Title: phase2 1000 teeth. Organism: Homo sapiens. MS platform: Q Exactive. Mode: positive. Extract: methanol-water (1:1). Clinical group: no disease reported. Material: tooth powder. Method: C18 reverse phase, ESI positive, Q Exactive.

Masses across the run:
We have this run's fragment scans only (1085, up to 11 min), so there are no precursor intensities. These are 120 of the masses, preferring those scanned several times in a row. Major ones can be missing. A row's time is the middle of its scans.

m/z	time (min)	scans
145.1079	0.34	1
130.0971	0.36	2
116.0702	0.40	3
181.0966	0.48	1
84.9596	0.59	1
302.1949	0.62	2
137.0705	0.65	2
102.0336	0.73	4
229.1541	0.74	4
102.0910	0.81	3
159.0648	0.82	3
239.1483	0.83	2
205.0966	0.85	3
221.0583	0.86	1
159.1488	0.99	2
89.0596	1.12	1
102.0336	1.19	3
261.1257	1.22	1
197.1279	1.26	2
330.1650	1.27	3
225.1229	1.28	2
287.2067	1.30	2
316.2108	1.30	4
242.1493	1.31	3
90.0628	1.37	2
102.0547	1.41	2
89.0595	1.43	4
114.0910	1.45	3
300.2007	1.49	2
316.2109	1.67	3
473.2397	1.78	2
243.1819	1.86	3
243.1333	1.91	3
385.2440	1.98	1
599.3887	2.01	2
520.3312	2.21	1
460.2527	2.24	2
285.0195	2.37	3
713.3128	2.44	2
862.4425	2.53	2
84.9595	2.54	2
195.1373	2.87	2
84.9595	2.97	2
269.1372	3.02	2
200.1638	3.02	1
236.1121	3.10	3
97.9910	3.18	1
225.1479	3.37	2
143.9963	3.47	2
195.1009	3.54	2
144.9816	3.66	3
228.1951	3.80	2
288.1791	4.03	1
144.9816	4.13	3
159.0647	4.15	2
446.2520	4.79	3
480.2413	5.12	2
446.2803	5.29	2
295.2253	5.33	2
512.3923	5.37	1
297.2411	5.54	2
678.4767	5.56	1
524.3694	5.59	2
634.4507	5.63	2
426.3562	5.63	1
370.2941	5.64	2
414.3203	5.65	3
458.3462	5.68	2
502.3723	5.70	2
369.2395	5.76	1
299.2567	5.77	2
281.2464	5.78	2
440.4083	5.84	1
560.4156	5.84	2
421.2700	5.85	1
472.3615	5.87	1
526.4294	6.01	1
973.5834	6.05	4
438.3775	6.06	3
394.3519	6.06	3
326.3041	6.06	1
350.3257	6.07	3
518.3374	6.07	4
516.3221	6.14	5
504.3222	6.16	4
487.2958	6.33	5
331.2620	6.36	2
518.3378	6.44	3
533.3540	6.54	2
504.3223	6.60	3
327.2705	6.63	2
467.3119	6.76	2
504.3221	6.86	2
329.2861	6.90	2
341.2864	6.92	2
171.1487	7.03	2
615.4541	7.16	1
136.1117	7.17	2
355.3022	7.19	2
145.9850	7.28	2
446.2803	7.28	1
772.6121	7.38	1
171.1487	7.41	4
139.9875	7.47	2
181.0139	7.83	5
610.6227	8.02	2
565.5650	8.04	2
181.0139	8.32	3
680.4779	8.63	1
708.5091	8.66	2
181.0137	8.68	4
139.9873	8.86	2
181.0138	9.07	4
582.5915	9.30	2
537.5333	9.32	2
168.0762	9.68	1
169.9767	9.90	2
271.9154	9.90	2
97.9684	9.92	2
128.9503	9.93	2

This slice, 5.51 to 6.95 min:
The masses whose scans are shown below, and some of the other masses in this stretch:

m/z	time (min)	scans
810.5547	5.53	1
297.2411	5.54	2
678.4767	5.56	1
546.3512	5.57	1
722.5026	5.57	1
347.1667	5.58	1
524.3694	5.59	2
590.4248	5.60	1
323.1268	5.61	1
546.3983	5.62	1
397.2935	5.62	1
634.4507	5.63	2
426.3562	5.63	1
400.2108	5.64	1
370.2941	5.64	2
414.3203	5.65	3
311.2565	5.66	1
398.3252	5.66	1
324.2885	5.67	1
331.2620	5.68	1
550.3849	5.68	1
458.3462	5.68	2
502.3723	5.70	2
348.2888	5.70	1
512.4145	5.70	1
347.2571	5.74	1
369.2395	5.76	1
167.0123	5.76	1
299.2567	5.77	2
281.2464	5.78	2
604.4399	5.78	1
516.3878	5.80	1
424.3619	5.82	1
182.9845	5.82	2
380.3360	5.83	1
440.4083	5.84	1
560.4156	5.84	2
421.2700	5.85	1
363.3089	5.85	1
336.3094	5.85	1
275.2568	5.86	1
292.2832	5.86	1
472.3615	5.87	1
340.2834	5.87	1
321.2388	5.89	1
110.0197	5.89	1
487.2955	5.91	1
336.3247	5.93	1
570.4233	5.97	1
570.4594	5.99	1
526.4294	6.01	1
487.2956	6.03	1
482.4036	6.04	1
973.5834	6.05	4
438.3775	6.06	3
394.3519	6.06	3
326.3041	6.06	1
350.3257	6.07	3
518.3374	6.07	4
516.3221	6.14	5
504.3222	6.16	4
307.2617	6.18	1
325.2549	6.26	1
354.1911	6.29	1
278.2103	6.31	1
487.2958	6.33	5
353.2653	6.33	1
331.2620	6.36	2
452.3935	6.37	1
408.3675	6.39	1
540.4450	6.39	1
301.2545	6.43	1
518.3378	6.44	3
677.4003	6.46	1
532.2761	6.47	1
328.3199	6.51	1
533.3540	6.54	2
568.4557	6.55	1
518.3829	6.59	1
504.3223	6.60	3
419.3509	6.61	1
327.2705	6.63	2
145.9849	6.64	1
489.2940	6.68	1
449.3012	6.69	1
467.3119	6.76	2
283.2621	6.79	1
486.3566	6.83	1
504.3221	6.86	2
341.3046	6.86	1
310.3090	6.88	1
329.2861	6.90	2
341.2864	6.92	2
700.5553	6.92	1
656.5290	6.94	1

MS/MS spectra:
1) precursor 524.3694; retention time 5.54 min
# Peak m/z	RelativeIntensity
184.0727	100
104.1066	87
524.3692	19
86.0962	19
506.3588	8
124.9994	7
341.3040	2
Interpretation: [M+H]+ of LPC 18:0, C26H54NO7P (rule-based lipid annotation).
Peak formulas, by exact mass: m/z 524.3692 C26H55NO7P+ precursor | m/z 506.3588 C26H53NO6P+ | m/z 184.0727 C5H15NO4P+ | m/z 124.9994 C2H6O4P+ | m/z 104.1066 C5H14NO+ | m/z 86.0962 C5H12N+

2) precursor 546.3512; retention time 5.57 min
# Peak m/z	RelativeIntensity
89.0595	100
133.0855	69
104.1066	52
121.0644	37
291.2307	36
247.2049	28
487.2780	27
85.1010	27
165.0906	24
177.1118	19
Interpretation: Comes out with scan 1, and together they fit one molecule, C26H54NO7P, as [M+H]+ there and [M+Na]+ here. A weak lead: LPC 18:0, C26H54NO7P, [M+Na]+. (p = 0.60).
Peak formulas, by exact mass: m/z 487.2780 C23H45NaO7P+ | m/z 291.2307 C19H31O2+ | m/z 247.2049 C17H27O+ | m/z 165.0906 C10H13O2+ | m/z 121.0644 C8H9O+ | m/z 104.1066 C5H14NO+ | m/z 85.1010 C6H13+

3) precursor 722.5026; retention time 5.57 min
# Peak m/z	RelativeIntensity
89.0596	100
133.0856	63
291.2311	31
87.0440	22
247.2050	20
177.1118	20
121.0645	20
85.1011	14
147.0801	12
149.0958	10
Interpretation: [M+NH4]+ of C37H68O12; a weak lead is CCCCCCCCCc1ccc(OCCOCCOCCOCCOCCOCCOCCOCCOCCOCCOCCO)cc1 or something close to it. (p = 0.52). Likely class: Phenol ethers.
Chance of each structure for C37H68O12 [M+NH4]+: 0.37 CCCCCCCCCc1ccc(OCCOCCOCCOCCOCCOCCOCCOCCOCCOCCOCCO)cc1 | 0.11 CCCCCCC(C)(C)c1ccc(OCCOCCOCCOCCOCCOCCOCCOCCOCCOCCOCCO)cc1 | 0.06 CCC(C)CCC(CC)c1ccc(OCCOCCOCCOCCOCCOCCOCCOCCOCCOCCOCCO)cc1 | 0.46 other
Peak formulas, by exact mass: m/z 291.2311 C19H31O2+ | m/z 247.2050 C17H27O+ | m/z 177.1118 C8H17O4+ | m/z 149.0958 C10H13O+ | m/z 147.0801 C10H11O+ | m/z 133.0856 C6H13O3+ | m/z 121.0645 C8H9O+ | m/z 89.0596 C4H9O2+ | m/z 87.0440 C4H7O2+ | m/z 85.1011 C6H13+

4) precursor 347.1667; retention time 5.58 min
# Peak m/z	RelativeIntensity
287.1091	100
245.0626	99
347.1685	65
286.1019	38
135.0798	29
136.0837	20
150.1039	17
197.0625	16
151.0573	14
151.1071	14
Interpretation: Fragments with one fitting formula: 151.1071 C5H15N2O3+, 135.0798 C9H11O+. Formula candidates: C20H27O3S+, score 0.14. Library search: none.

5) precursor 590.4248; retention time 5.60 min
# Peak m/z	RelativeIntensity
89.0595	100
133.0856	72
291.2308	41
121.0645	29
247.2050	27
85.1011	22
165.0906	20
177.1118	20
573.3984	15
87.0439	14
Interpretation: [M+NH4]+ of C31H56O9; a weak lead is CCCCCCCCCc1ccc(OCCOCCOCCOCCOCCOCCOCCOCCO)cc1 or something close to it. (p = 0.52). Likely class: Phenol ethers.
Chance of each structure for C31H56O9 [M+NH4]+: 0.30 CCCCCCCCCc1ccc(OCCOCCOCCOCCOCCOCCOCCOCCO)cc1 | 0.20 CCCCCCC(C)(C)c1ccc(OCCOCCOCCOCCOCCOCCOCCOCCO)cc1 | 0.50 other
Peak formulas, by exact mass: m/z 573.3984 C31H57O9+ | m/z 291.2308 C19H31O2+ | m/z 247.2050 C17H27O+ | m/z 165.0906 C10H13O2+ | m/z 121.0645 C8H9O+ | m/z 87.0439 C4H7O2+ | m/z 85.1011 C6H13+

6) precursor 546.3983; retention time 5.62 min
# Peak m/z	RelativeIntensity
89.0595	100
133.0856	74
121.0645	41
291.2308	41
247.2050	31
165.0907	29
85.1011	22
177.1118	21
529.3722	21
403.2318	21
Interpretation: [M+NH4]+ of C29H52O8; a weak lead is CCCCCCCCCc1ccc(OCCOCCOCCOCCOCCOCCOCCO)cc1 or something close to it. (p = 0.52). Likely class: Benzene and substituted derivatives.
Chance of each structure for C29H52O8 [M+NH4]+: 0.22 CCCCCCCCCc1ccc(OCCOCCOCCOCCOCCOCCOCCO)cc1 | 0.18 CCCCCCC(C)(C)c1ccc(OCCOCCOCCOCCOCCOCCOCCO)cc1 | 0.60 other
Peak formulas, by exact mass: m/z 529.3722 C29H53O8+ | m/z 403.2318 C20H35O8+ | m/z 291.2308 C19H31O2+ | m/z 247.2050 C17H27O+ | m/z 165.0907 C10H13O2+ | m/z 121.0645 C8H9O+ | m/z 85.1011 C6H13+

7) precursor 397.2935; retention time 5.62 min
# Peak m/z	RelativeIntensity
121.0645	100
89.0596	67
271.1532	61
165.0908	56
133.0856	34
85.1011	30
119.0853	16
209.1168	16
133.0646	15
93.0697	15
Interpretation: Likely formula C23H40O5 ([M+H]+, ion C23H41O5+). (p = 1.00).
Chance of each structure for C23H40O5 [M+H]+: 0.25 CCCCCCC(C)(C)c1ccc(OCCOCCOCCOCCO)cc1 | 0.19 nonoxynol 4, CCCCCCCCCc1ccc(OCCOCCOCCOCCO)cc1 | 0.56 other
Peak formulas, by exact mass: m/z 271.1532 C14H23O5+ | m/z 209.1168 C12H17O3+ | m/z 165.0908 C10H13O2+ | m/z 133.0646 C9H9O+ | m/z 121.0645 C8H9O+ | m/z 119.0853 C9H11+ | m/z 93.0697 C7H9+ | m/z 85.1011 C6H13+

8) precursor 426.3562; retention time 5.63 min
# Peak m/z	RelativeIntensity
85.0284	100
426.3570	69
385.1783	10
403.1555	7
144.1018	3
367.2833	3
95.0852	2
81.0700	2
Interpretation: Ion formula C25H48NO4+; adduct and structure open. (p = 1.00). Likely class: Fatty Acyls.
Peak formulas, by exact mass: m/z 426.3570 C25H48NO4+ precursor | m/z 85.0284 C4H5O2+

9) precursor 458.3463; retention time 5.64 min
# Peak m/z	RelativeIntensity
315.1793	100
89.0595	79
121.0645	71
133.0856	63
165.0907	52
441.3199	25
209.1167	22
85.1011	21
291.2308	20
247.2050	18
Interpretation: Likely formula C25H44O6 ([M+NH4]+, ion C25H48NO6+). (p = 1.00). Likely class: Benzene and substituted derivatives.
Chance of each structure for C25H44O6 [M+NH4]+: 0.28 CCCCCCC(C)(C)c1ccc(OCCOCCOCCOCCOCCO)cc1 | 0.14 CCCCCCCCCc1ccc(OCCOCCOCCOCCOCCO)cc1 | 0.58 other
Peak formulas, by exact mass: m/z 441.3199 C25H45O6+ | m/z 315.1793 C16H27O6+ | m/z 247.2050 C17H27O+ | m/z 209.1167 C12H17O3+ | m/z 165.0907 C10H13O2+ | m/z 121.0645 C8H9O+ | m/z 85.1011 C6H13+

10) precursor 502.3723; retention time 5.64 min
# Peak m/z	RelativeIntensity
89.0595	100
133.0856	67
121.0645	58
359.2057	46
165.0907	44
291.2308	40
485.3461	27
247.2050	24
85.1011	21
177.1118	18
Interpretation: Likely formula C27H48O7 ([M+NH4]+, ion C27H52NO7+). (p = 1.00). Likely class: Benzene and substituted derivatives.
Chance of each structure for C27H48O7 [M+NH4]+: 0.21 CCCCCCC(C)(C)c1ccc(OCCOCCOCCOCCOCCOCCO)cc1 | 0.14 CCCCCCCCCc1ccc(OCCOCCOCCOCCOCCOCCO)cc1 | 0.65 other
Peak formulas, by exact mass: m/z 485.3461 C27H49O7+ | m/z 359.2057 C18H31O7+ | m/z 247.2050 C17H27O+ | m/z 165.0907 C10H13O2+ | m/z 121.0645 C8H9O+ | m/z 85.1011 C6H13+

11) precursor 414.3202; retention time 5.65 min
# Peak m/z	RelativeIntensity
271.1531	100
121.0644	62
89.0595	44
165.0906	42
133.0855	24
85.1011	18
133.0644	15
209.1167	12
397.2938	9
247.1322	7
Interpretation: Appears at about the same time as scan 7, and the two masses fit one molecule, C23H40O5, as [M+H]+ there and [M+NH4]+ here. That would make the ion C23H44NO5+.
Peak formulas, by exact mass: m/z 397.2938 C23H41O5+ | m/z 271.1531 C14H23O5+ | m/z 209.1167 C12H17O3+ | m/z 165.0906 C10H13O2+ | m/z 133.0644 C9H9O+ | m/z 121.0644 C8H9O+ | m/z 85.1011 C6H13+

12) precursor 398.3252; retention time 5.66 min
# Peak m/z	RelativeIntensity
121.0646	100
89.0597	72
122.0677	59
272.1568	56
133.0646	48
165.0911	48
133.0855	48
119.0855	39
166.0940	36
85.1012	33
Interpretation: Best ion formula, uncertain: C23H44NO4+. A better scan would help confirm this. (p = 0.81).
Peak formulas, by exact mass: m/z 165.0911 C10H13O2+ | m/z 133.0646 C9H9O+ | m/z 121.0646 C8H9O+ | m/z 119.0855 C9H11+ | m/z 85.1012 C6H13+

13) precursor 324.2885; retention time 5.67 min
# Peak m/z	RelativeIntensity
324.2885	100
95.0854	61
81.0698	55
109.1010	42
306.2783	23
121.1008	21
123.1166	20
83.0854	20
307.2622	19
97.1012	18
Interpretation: Likely formula C20H37NO2 ([M+H]+, ion C20H38NO2+). (p = 0.96).
Peak formulas, by exact mass: m/z 324.2885 C20H38NO2+ precursor | m/z 307.2622 C20H35O2+ | m/z 306.2783 C20H36NO+ | m/z 123.1166 C9H15+ | m/z 121.1008 C9H13+ | m/z 109.1010 C8H13+ | m/z 97.1012 C7H13+ | m/z 95.0854 C7H11+ | m/z 83.0854 C6H11+ | m/z 81.0698 C6H9+

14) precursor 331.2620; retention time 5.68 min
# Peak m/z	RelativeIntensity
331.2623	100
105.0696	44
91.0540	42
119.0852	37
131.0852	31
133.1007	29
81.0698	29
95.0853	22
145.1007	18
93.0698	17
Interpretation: Likely formula C22H34O2 ([M+H]+, ion C22H35O2+). (p = 0.81). Likely class: Fatty Acyls.
Peak formulas, by exact mass: m/z 331.2623 C22H35O2+ precursor | m/z 145.1007 C11H13+ | m/z 133.1007 C10H13+ | m/z 131.0852 C10H11+ | m/z 119.0852 C9H11+ | m/z 105.0696 C8H9+ | m/z 95.0853 C7H11+ | m/z 93.0698 C7H9+ | m/z 91.0540 C7H7+ | m/z 81.0698 C6H9+

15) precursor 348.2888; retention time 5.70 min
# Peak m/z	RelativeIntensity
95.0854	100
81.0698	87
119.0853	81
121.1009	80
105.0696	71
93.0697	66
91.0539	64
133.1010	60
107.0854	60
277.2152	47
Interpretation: Level 3: C22H37NO2 | [M+H]+ | NAE 20:4 or isomer. The chain is known only by its carbons and double bonds. (N-acylethanolamine).
Peak formulas, by exact mass: m/z 133.1010 C10H13+ | m/z 121.1009 C9H13+ | m/z 119.0853 C9H11+ | m/z 107.0854 C8H11+ | m/z 105.0696 C8H9+ | m/z 95.0854 C7H11+ | m/z 93.0697 C7H9+ | m/z 91.0539 C7H7+ | m/z 81.0698 C6H9+

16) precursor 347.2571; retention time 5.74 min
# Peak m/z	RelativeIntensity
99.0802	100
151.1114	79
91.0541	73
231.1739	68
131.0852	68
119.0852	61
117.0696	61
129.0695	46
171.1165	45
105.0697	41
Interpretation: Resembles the [M+H]+ spectrum of Dehydroepiandrosterone (CC12CCC3C(CC=C4CC(O)CCC43C)C1CCC2=O, m/z 289.2162); the precursor differs by +C3H6O. Likely C22H34O3, observed as [M+H]+. Treat the relationship as a lead only.
Peak formulas, by exact mass: m/z 231.1739 C16H23O+ | m/z 171.1165 C13H15+ | m/z 151.1114 C10H15O+ | m/z 131.0852 C10H11+ | m/z 129.0695 C10H9+ | m/z 119.0852 C9H11+ | m/z 117.0696 C9H9+ | m/z 105.0697 C8H9+ | m/z 91.0541 C7H7+

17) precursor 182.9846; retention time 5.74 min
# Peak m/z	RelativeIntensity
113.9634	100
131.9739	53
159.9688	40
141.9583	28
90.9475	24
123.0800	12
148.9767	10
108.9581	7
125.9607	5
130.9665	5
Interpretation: Likely inorganic or metal-containing ion. (p = 0.80)

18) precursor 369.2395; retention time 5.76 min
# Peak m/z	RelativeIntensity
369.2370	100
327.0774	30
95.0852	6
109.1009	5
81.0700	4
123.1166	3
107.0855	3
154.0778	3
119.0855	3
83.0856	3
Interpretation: Elutes with scan 16, and the two masses fit one molecule, C22H34O3, as [M+H]+ there and [M+Na]+ here. That would make the ion C22H34NaO3+.

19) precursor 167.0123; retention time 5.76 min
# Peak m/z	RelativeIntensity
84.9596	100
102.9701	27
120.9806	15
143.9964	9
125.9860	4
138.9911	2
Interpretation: Likely inorganic or metal-containing ion. (p = 0.80)

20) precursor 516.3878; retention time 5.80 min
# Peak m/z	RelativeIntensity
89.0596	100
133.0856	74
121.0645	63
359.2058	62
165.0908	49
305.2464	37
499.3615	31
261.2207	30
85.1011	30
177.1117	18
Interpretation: [M+NH4]+ of C28H50O7; a weak lead is CCCCCCCCCCc1ccc(OCCOCCOCCOCCOCCOCCO)cc1 or something close to it. (p = 0.52). Likely class: Benzene and substituted derivatives.
Chance of each structure for C28H50O7 [M+NH4]+: 0.30 CCCCCCCCCCc1ccc(OCCOCCOCCOCCOCCOCCO)cc1 | 0.03 CCCCCCCC(C)(C)c1ccc(OCCOCCOCCOCCOCCOCCO)cc1 (in silico) | 0.67 other
Peak formulas, by exact mass: m/z 499.3615 C28H51O7+ | m/z 359.2058 C18H31O7+ | m/z 261.2207 C18H29O+ | m/z 165.0908 C10H13O2+ | m/z 121.0645 C8H9O+ | m/z 85.1011 C6H13+

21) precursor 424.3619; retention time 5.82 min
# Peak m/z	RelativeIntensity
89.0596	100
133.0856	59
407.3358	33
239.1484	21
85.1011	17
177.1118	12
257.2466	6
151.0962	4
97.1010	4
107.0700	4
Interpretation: [M+NH4]+ of C22H46O6; probably Laureth-5, CCCCCCCCCCCCOCCOCCOCCOCCOCCO or a near isomer. (p = 0.82). Likely class: Organooxygen compounds.
Peak formulas, by exact mass: m/z 407.3358 C22H47O6+ | m/z 239.1484 C10H23O6+ | m/z 151.0962 C6H15O4+ | m/z 85.1011 C6H13+

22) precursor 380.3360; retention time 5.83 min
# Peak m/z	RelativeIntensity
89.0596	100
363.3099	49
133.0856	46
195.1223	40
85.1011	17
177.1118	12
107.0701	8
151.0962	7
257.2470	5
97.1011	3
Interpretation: [M+NH4]+ of C20H42O5; probably 3,6,9,12-Tetraoxatetracosan-1-ol, CCCCCCCCCCCCOCCOCCOCCOCCO or a near isomer. (p = 0.83). Likely class: Organooxygen compounds.
Peak formulas, by exact mass: m/z 363.3099 C20H43O5+ | m/z 195.1223 C8H19O5+ | m/z 151.0962 C6H15O4+ | m/z 107.0701 C4H11O3+ | m/z 85.1011 C6H13+

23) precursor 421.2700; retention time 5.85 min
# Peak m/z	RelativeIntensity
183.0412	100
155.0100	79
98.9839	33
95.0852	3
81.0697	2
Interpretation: Best ion formula, uncertain: C21H42O6P+. (p = 0.58).
Peak formulas, by exact mass: m/z 183.0412 C5H12O5P+ | m/z 155.0100 C3H8O5P+ | m/z 98.9839 H4O4P+

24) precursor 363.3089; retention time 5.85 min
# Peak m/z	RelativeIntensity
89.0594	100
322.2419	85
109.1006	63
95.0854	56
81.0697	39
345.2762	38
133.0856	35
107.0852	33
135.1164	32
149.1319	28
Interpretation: Appears at about the same time as scan 22, and the two masses fit one molecule, C20H42O5, as [M+NH4]+ there and [M+H]+ here. So this ion is probably C20H43O5+.
Chance of each structure for C20H42O5 [M+H]+: 0.07 3,6,9,12-Tetraoxatetracosan-1-ol, CCCCCCCCCCCCOCCOCCOCCOCCO | 0.04 1-[2-[2-(2-hydroxyethoxy)ethoxy]ethoxy]tetradecan-2-ol, CCCCCCCCCCCCC(O)COCCOCCOCCO | 0.89 other
Peak formulas, by exact mass: m/z 149.1319 C11H17+ | m/z 135.1164 C10H15+ | m/z 109.1006 C8H13+ | m/z 107.0852 C8H11+ | m/z 95.0854 C7H11+ | m/z 81.0697 C6H9+

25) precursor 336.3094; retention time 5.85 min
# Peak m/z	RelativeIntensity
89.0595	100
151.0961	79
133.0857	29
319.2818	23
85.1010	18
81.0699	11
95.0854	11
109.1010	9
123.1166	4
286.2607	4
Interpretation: [M+NH4]+ of C18H38O4; probably Triethylene Glycol Monododecyl Ether, CCCCCCCCCCCCOCCOCCOCCO or a near isomer. (p = 0.71). Likely class: Organooxygen compounds.
Peak formulas, by exact mass: m/z 151.0961 C6H15O4+ | m/z 109.1010 C8H13+ | m/z 95.0854 C7H11+ | m/z 85.1010 C6H13+ | m/z 81.0699 C6H9+

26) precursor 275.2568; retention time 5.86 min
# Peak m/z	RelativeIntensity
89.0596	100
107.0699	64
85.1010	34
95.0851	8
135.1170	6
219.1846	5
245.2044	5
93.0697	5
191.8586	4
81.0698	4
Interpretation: [M+H]+ of C16H34O3; probably 2-(2-dodecoxyethoxy)ethanol, CCCCCCCCCCCCOCCOCCO or a near isomer. (p = 0.75). Likely class: Organooxygen compounds.
Peak formulas, by exact mass: m/z 135.1170 C10H15+ | m/z 107.0699 C4H11O3+ | m/z 95.0851 C7H11+ | m/z 93.0697 C7H9+ | m/z 85.1010 C6H13+

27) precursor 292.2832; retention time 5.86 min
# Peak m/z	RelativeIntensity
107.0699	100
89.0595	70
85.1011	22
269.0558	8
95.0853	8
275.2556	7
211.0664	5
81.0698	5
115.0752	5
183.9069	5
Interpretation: Elutes with scan 26, and together they fit one molecule, C16H34O3, as [M+H]+ there and [M+NH4]+ here. [M+NH4]+ of C16H34O3; a weak lead is 2-(2-dodecoxyethoxy)ethanol, CCCCCCCCCCCCOCCOCCO or something close to it. (p = 0.53). Likely class: Organooxygen compounds.
Peak formulas, by exact mass: m/z 115.0752 C6H11O2+ | m/z 107.0699 C4H11O3+ | m/z 95.0853 C7H11+ | m/z 85.1011 C6H13+ | m/z 81.0698 C6H9+

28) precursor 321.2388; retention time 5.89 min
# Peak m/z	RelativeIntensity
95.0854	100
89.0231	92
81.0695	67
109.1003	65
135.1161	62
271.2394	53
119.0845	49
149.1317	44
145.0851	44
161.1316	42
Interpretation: Best ion formula, uncertain: C18H34NaO3+. A better scan would help confirm this. (p = 0.87).
Peak formulas, by exact mass: m/z 161.1316 C12H17+ | m/z 149.1317 C11H17+ | m/z 145.0851 C7H13O3+ | m/z 135.1161 C10H15+ | m/z 119.0845 C9H11+ | m/z 109.1003 C8H13+ | m/z 95.0854 C7H11+ | m/z 89.0231 C3H5O3+ | m/z 81.0695 C6H9+

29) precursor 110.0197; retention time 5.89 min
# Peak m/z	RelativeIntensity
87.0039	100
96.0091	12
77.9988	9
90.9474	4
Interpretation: Likely inorganic or metal-containing ion. (p = 0.92)

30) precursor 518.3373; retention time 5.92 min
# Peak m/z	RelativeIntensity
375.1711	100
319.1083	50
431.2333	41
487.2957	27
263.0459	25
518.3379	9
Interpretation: Losses from the precursor: CH5N to 487.2957. Formula candidates: C30H49NO4P+, score 0.39. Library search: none.

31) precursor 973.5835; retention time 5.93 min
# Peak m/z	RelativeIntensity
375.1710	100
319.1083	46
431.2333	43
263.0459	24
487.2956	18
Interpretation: Best ion formula, uncertain: C58H87O8P2+. (p = 0.83).
Peak formulas, by exact mass: m/z 487.2956 C29H44O4P+ | m/z 431.2333 C25H36O4P+ | m/z 375.1710 C21H28O4P+ | m/z 319.1083 C17H20O4P+ | m/z 263.0459 C13H12O4P+

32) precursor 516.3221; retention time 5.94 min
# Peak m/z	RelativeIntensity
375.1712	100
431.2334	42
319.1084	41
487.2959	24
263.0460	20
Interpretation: Best ion formula, uncertain: C32H42N3O3+. A better scan would help confirm this.

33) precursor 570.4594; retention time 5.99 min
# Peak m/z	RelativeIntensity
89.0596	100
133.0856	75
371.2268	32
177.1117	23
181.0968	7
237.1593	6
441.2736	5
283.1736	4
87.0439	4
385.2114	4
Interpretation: Fragments with one fitting formula: 133.0856 C6H13O3+, 89.0596 C4H9O2+. Commonly read as 133.0856 (polyethylene glycol unit), 89.0596 (polyethylene glycol unit), though other structures fit. No formula scored well. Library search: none.

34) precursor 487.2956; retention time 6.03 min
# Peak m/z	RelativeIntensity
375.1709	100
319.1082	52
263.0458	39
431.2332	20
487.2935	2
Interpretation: Tentatively CC(C)(C)c1cc2c(c(C(C)(C)C)c1)OP(=O)(O)Oc1c(cc(C(C)(C)C)cc1C(C)(C)C)C2 (C29H43O4P, [M+H]+). (p = 0.54). Likely class: Organic phosphoric acids and derivatives.
Chance of each structure for C29H43O4P [M+H]+: 0.54 CC(C)(C)c1cc2c(c(C(C)(C)C)c1)OP(=O)(O)Oc1c(cc(C(C)(C)C)cc1C(C)(C)C)C2 | 0.04 CC(C)(C)c1ccc2c(C(C)(C)C)c1Cc1c(C(C)(C)C)ccc(c1C(C)(C)C)OP(=O)(O)O2 | 0.04 COP1(=O)Oc2c(cc(C(C)(C)C)cc2C(C)(C)C)-c2cc(C(C)(C)C)cc(C(C)(C)C)c2O1 | 0.04 CC(C)(C)c1cc2c(c(C(C)(C)C)c1)Cc1c(cc(C(C)(C)C)cc1C(C)(C)C)OP(=O)(O)O2 | 0.34 other
Peak formulas, by exact mass: m/z 487.2935 C29H44O4P+ precursor | m/z 431.2332 C25H36O4P+ | m/z 375.1709 C21H28O4P+ | m/z 319.1082 C17H20O4P+ | m/z 263.0458 C13H12O4P+

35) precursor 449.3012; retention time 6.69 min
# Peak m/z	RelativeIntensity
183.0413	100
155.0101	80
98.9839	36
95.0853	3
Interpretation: Ion formula C23H46O6P+; adduct and structure open. This ion alone may not settle the call. (p = 0.90).
Peak formulas, by exact mass: m/z 183.0413 C5H12O5P+ | m/z 155.0101 C3H8O5P+ | m/z 98.9839 H4O4P+

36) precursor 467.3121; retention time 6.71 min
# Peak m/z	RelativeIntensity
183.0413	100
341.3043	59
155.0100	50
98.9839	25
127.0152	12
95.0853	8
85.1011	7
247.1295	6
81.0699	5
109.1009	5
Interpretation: Likely formula C23H47O7P ([M+H]+, ion C23H48O7P+). (p = 0.93). Likely class: Glycerophospholipids.
Chance of each structure for C23H47O7P [M+H]+: 0.20 CCCCCCCCCCCCCCCCCC(=O)OCC(O)COP(=O)(O)OCC (in silico) | 0.80 other
Peak formulas, by exact mass: m/z 341.3043 C21H41O3+ | m/z 183.0413 C5H12O5P+ | m/z 155.0100 C3H8O5P+ | m/z 127.0152 C2H8O4P+ | m/z 109.1009 C8H13+ | m/z 98.9839 H4O4P+ | m/z 95.0853 C7H11+ | m/z 85.1011 C6H13+ | m/z 81.0699 C6H9+

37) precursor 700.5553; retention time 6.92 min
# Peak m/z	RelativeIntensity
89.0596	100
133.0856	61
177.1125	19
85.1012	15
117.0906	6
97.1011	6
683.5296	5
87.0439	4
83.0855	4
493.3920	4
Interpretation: Likely formula C36H74O11 ([M+NH4]+, ion C36H78NO11+). (p = 0.96). Likely class: Organooxygen compounds.
Chance of each structure for C36H74O11 [M+NH4]+: 0.50 CCCCCCCCCCCCCCCCOCCOCCOCCOCCOCCOCCOCCOCCOCCOCCO | 0.50 other
Peak formulas, by exact mass: m/z 683.5296 C36H75O11+ | m/z 177.1125 C8H17O4+ | m/z 133.0856 C6H13O3+ | m/z 117.0906 C6H13O2+ | m/z 97.1011 C7H13+ | m/z 89.0596 C4H9O2+ | m/z 87.0439 C4H7O2+ | m/z 85.1012 C6H13+

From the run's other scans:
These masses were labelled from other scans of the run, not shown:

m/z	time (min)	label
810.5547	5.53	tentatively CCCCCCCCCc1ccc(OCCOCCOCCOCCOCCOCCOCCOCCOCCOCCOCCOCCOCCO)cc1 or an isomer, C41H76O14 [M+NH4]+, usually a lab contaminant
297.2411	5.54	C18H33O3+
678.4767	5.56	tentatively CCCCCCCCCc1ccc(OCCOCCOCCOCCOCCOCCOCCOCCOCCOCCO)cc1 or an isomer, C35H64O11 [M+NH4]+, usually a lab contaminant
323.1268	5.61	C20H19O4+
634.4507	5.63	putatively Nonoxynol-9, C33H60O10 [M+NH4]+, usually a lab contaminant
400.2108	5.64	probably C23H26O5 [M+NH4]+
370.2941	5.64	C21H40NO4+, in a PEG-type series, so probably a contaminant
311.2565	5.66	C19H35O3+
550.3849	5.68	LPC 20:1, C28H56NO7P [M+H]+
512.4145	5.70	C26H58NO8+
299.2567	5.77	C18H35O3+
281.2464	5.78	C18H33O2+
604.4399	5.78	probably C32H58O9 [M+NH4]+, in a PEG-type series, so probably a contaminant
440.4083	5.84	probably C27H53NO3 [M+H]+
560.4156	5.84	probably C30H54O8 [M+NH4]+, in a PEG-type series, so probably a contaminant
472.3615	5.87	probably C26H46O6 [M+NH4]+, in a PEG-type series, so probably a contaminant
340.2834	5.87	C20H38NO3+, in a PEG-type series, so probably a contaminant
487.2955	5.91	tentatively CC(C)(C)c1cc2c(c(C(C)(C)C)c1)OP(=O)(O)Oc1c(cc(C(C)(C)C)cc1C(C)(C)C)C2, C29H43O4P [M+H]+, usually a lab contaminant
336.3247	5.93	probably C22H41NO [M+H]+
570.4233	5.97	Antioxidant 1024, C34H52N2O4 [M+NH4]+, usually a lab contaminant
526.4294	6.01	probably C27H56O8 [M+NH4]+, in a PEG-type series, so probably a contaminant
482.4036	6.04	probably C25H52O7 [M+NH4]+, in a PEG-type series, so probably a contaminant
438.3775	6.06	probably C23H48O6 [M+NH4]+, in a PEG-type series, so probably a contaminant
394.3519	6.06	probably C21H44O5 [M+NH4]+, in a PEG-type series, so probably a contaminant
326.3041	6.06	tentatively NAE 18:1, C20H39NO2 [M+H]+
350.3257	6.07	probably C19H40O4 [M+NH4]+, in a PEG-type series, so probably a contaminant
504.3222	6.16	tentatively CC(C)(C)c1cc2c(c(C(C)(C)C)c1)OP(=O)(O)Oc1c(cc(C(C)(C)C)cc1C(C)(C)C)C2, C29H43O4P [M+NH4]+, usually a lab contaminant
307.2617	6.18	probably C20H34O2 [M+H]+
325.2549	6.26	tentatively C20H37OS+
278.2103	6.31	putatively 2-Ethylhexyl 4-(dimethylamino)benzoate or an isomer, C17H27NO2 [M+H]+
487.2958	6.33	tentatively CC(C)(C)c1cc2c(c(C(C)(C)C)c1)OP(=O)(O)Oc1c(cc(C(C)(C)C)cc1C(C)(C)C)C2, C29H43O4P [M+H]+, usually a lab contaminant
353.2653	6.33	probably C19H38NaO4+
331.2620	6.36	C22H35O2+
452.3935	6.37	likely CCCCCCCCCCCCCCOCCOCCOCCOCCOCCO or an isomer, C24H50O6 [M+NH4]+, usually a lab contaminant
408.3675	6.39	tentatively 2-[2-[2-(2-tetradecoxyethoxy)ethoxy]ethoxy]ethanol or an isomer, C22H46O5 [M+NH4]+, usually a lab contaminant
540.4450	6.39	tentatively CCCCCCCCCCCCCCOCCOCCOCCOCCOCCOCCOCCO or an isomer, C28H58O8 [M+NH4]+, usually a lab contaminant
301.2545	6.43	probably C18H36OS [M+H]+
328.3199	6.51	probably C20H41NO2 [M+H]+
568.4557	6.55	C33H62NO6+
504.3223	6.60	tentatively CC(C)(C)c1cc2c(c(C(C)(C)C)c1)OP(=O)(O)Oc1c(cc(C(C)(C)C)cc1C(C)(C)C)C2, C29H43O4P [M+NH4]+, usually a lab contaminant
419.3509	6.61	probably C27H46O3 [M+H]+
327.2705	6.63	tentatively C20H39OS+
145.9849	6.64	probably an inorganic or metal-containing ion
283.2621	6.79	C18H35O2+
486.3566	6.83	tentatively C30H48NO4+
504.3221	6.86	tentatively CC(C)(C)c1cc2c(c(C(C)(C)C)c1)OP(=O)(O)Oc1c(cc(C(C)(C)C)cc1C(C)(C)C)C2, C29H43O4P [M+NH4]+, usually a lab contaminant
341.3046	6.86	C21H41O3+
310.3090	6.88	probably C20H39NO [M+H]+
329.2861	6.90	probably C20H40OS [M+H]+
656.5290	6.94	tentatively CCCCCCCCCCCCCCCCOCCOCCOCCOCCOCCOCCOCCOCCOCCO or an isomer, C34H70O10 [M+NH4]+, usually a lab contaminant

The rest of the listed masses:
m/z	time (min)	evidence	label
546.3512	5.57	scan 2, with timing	probably [M+Na]+ of the molecule that gives 524.3694 (LPC 18:0)
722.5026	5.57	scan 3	tentatively CCCCCCCCCc1ccc(OCCOCCOCCOCCOCCOCCOCCOCCOCCOCCOCCO)cc1 or an isomer, C37H68O12 [M+NH4]+, usually a lab contaminant
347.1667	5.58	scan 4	unlabelled
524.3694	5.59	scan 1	LPC 18:0, C26H54NO7P [M+H]+
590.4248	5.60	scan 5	tentatively CCCCCCCCCc1ccc(OCCOCCOCCOCCOCCOCCOCCOCCO)cc1 or an isomer, C31H56O9 [M+NH4]+, usually a lab contaminant
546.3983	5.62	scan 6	tentatively CCCCCCCCCc1ccc(OCCOCCOCCOCCOCCOCCOCCO)cc1 or an isomer, C29H52O8 [M+NH4]+, usually a lab contaminant
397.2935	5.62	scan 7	probably C23H40O5 [M+H]+
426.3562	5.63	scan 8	C25H48NO4+
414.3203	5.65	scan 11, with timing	probably [M+NH4]+ of the molecule that gives 397.2935 (C23H40O5)
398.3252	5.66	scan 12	tentatively C23H44NO4+
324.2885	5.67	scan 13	probably C20H37NO2 [M+H]+
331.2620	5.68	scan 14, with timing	probably [M+H-NH3]+ of the molecule that gives 348.2888 (tentatively NAE 20:4 or an isomer)
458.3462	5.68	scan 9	probably C25H44O6 [M+NH4]+, in a PEG-type series, so probably a contaminant
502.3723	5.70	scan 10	probably C27H48O7 [M+NH4]+, in a PEG-type series, so probably a contaminant
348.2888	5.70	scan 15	tentatively NAE 20:4 or an isomer, C22H37NO2 [M+H]+
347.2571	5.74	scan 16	probably C22H34O3 [M+H]+
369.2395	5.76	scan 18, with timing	probably [M+Na]+ of the molecule that gives 347.2571 (C22H34O3)
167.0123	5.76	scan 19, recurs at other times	probably an inorganic or metal-containing ion (perhaps background, or a peak's tail)
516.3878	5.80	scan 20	tentatively CCCCCCCCCCc1ccc(OCCOCCOCCOCCOCCOCCO)cc1 or an isomer, C28H50O7 [M+NH4]+, usually a lab contaminant
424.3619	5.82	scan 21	likely Laureth-5 or an isomer, C22H46O6 [M+NH4]+, usually a lab contaminant
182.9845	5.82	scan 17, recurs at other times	probably an inorganic or metal-containing ion (perhaps background, or a peak's tail)
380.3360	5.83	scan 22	likely 3,6,9,12-Tetraoxatetracosan-1-ol or an isomer, C20H42O5 [M+NH4]+, usually a lab contaminant
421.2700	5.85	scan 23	tentatively C21H42O6P+
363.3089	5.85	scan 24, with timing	probably [M+H]+ of the molecule that gives 380.3360 (likely 3,6,9,12-Tetraoxatetracosan-1-ol or an isomer), usually a lab contaminant
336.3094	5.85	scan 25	likely Triethylene Glycol Monododecyl Ether or an isomer, C18H38O4 [M+NH4]+, usually a lab contaminant
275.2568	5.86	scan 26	likely 2-(2-dodecoxyethoxy)ethanol or an isomer, C16H34O3 [M+H]+, usually a lab contaminant
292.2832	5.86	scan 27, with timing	probably [M+NH4]+ of the molecule that gives 275.2568 (likely 2-(2-dodecoxyethoxy)ethanol or an isomer), usually a lab contaminant
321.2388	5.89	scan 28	tentatively C18H34NaO3+
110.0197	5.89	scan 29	probably an inorganic or metal-containing ion
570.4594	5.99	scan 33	unlabelled
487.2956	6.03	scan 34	tentatively CC(C)(C)c1cc2c(c(C(C)(C)C)c1)OP(=O)(O)Oc1c(cc(C(C)(C)C)cc1C(C)(C)C)C2, C29H43O4P [M+H]+, usually a lab contaminant
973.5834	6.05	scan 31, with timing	probably [2M+H]+ of the molecule that gives 487.2956 (C29H43O4P), usually a lab contaminant
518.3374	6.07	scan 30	unlabelled
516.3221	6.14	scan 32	tentatively C32H42N3O3+
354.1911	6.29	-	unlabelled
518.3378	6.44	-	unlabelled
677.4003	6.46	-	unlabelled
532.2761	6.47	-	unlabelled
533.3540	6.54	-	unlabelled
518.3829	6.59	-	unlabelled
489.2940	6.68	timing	probably [M+Na]+ of the molecule that gives 467.3119 (C23H47O7P)
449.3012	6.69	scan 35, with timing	probably [M+H-H2O]+ of the molecule that gives 467.3119 (C23H47O7P)
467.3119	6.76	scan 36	probably C23H47O7P [M+H]+
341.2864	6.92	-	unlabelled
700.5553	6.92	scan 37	probably C36H74O11 [M+NH4]+

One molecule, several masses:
- At 5.59 min, 2 masses probably come from one molecule, LPC 18:0 (C26H54NO7P): 524.3694 [M+H]+ and 546.3512 [M+Na]+.
- At 5.62 min, 2 masses probably come from one molecule, C23H40O5: 397.2935 [M+H]+ and 414.3203 [M+NH4]+.
- At 5.70 min, 2 masses probably come from one molecule, tentatively NAE 20:4 or an isomer (C22H37NO2): 348.2888 [M+H]+ and 331.2620 [M+H-NH3]+.
- At 5.74 min, 2 masses probably come from one molecule, C22H34O3: 347.2571 [M+H]+ and 369.2395 [M+Na]+.
- At 5.83 min, 2 masses probably come from one molecule, likely 3,6,9,12-Tetraoxatetracosan-1-ol or an isomer (C20H42O5), usually a lab contaminant: 380.3360 [M+NH4]+ and 363.3089 [M+H]+.
- At 5.86 min, 2 masses probably come from one molecule, likely 2-(2-dodecoxyethoxy)ethanol or an isomer (C16H34O3), usually a lab contaminant: 275.2568 [M+H]+ and 292.2832 [M+NH4]+.
- At 6.03 min, 2 masses probably come from one molecule, tentatively CC(C)(C)c1cc2c(c(C(C)(C)C)c1)OP(=O)(O)Oc1c(cc(C(C)(C)C)cc1C(C)(C)C)C2 (C29H43O4P), usually a lab contaminant: 487.2956 [M+H]+ and 973.5834 [2M+H]+.
- At 6.76 min, 3 masses probably come from one molecule, C23H47O7P: 467.3119 [M+H]+, 489.2940 [M+Na]+ and 449.3012 [M+H-H2O]+.